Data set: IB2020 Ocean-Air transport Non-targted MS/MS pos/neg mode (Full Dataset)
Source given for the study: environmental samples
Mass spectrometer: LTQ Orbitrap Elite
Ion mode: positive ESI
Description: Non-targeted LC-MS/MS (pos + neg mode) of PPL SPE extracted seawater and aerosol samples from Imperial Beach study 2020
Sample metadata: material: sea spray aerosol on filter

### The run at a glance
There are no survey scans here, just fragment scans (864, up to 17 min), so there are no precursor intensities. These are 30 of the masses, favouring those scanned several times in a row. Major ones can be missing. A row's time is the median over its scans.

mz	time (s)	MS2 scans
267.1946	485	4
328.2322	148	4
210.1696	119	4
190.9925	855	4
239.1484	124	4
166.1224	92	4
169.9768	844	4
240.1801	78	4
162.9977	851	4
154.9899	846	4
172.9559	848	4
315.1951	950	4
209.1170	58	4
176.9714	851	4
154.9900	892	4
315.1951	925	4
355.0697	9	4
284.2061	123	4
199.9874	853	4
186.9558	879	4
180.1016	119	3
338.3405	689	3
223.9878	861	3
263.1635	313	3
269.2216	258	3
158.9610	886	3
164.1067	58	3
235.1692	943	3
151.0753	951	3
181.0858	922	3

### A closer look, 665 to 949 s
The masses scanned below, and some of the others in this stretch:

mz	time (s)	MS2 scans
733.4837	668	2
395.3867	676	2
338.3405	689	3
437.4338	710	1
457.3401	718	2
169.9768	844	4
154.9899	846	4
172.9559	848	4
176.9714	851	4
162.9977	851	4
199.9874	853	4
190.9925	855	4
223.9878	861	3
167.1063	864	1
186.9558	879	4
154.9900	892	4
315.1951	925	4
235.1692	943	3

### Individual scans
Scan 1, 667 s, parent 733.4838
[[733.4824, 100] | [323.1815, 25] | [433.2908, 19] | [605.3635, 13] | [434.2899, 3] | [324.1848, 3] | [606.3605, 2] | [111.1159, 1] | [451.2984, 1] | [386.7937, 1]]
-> C40H70NaO10+; most likely C40H70O10 as [M+Na]+. No structure assigned. Confidence 0.90.
Peak assignments:
  733.4824 = precursor
  605.3635 = C32H54NaO9+
  433.2908 = C24H42NaO5+
  323.1815 = C16H28NaO5+
  111.1159 = C8H15+

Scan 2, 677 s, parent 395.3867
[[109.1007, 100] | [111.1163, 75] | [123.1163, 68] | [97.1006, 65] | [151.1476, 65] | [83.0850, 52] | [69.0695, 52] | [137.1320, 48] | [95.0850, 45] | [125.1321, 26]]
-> Level 3: related to FA 22:1, with +C4H8 (+56.0626 Da). So [M+H]+ of C26H50O2. Reads as C4H8 more (longer chain). The formula is firmer than the structure.
Peak assignments:
  151.1476 = C11H19+
  137.1320 = C10H17+
  125.1321 = C9H17+
  123.1163 = C9H15+
  111.1163 = C8H15+
  109.1007 = C8H13+
  97.1006 = C7H13+
  95.0850 = C7H11+
  83.0850 = C6H11+
  69.0695 = C5H9+

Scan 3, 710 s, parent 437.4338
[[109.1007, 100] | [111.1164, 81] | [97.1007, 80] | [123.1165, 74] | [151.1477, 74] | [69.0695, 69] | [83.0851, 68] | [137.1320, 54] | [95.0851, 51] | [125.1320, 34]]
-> Composition C29H57O2+; not identified further. Confidence 0.96.
Peak assignments:
  151.1477 = C11H19+
  137.1320 = C10H17+
  125.1320 = C9H17+
  123.1165 = C9H15+
  111.1164 = C8H15+
  109.1007 = C8H13+
  97.1007 = C7H13+
  95.0851 = C7H11+
  83.0851 = C6H11+
  69.0695 = C5H9+

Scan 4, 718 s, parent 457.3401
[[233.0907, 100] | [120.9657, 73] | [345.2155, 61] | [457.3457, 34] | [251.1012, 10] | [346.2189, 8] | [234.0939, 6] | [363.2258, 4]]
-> [M+Na]+ of Tris(2-ethylhexyl)phosphate (C24H51O4P); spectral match. CCCCC(CC)COP(=O)(OCC(CC)CCCC)OCC(CC)CCCC.
Peak assignments:
  345.2155 = C16H35NaO4P+
  233.0907 = C8H19NaO4P+

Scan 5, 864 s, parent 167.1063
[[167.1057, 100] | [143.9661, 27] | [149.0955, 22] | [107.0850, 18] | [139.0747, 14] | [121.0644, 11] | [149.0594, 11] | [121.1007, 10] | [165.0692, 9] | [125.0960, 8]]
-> C10H15O2+; most likely C10H14O2 as [M+H]+. No structure assigned. Confidence 0.94.
Candidates for C10H14O2 [M+H]+, with the chance of each:
  Camphorquinone, CC12CCC(C(=O)C1=O)C2(C)C, p=6%
  Oxocamphor, CC1(C)C2CCC1(C=O)C(=O)C2, p=4%
  C=C(C)C1CC(=O)C2(C)OC2C1, p=4%
  6a-hydroxy-3,6-dimethyl-1,3,3a,4-tetrahydropentalen-2-one, CC1=CCC2C(C)C(=O)CC12O, p=3%
  other, p=83%
Peak assignments:
  167.1057 = precursor
  149.0955 = C10H13O+ (H2O lost)
  139.0747 = C8H11O2+ (C2H4 lost)
  125.0960 = C8H13O+ (C2H2O lost)
  121.1007 = C9H13+ (CH2O2 lost)
  121.0644 = C8H9O+ (C2H6O lost)
  107.0850 = C8H11+ (C2H4O2 lost)

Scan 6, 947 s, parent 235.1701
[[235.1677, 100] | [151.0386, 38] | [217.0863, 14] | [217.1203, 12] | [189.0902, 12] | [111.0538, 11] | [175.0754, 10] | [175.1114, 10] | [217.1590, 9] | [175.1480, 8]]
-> Losses from the precursor: H2O to 217.1590, C2H4O2 to 175.1480. No formula scored well. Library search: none.

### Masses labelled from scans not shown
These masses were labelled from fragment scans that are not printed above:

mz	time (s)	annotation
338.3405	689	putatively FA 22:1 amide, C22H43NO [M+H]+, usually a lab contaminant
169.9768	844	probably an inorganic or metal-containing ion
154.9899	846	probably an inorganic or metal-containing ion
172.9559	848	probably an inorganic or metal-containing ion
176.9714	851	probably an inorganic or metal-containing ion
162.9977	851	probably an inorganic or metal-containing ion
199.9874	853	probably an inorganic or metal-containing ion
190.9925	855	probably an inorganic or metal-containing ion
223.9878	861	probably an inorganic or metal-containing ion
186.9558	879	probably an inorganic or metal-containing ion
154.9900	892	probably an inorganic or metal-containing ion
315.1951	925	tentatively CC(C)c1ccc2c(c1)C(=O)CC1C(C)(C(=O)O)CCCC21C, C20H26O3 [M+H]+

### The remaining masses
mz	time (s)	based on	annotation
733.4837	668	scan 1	probably C40H70O10 [M+Na]+
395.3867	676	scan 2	probably C26H50O2 [M+H]+
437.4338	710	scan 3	C29H57O2+
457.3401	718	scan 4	putatively Tris(2-ethylhexyl)phosphate, C24H51O4P [M+Na]+, usually a lab contaminant
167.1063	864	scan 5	probably C10H14O2 [M+H]+
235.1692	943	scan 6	unknown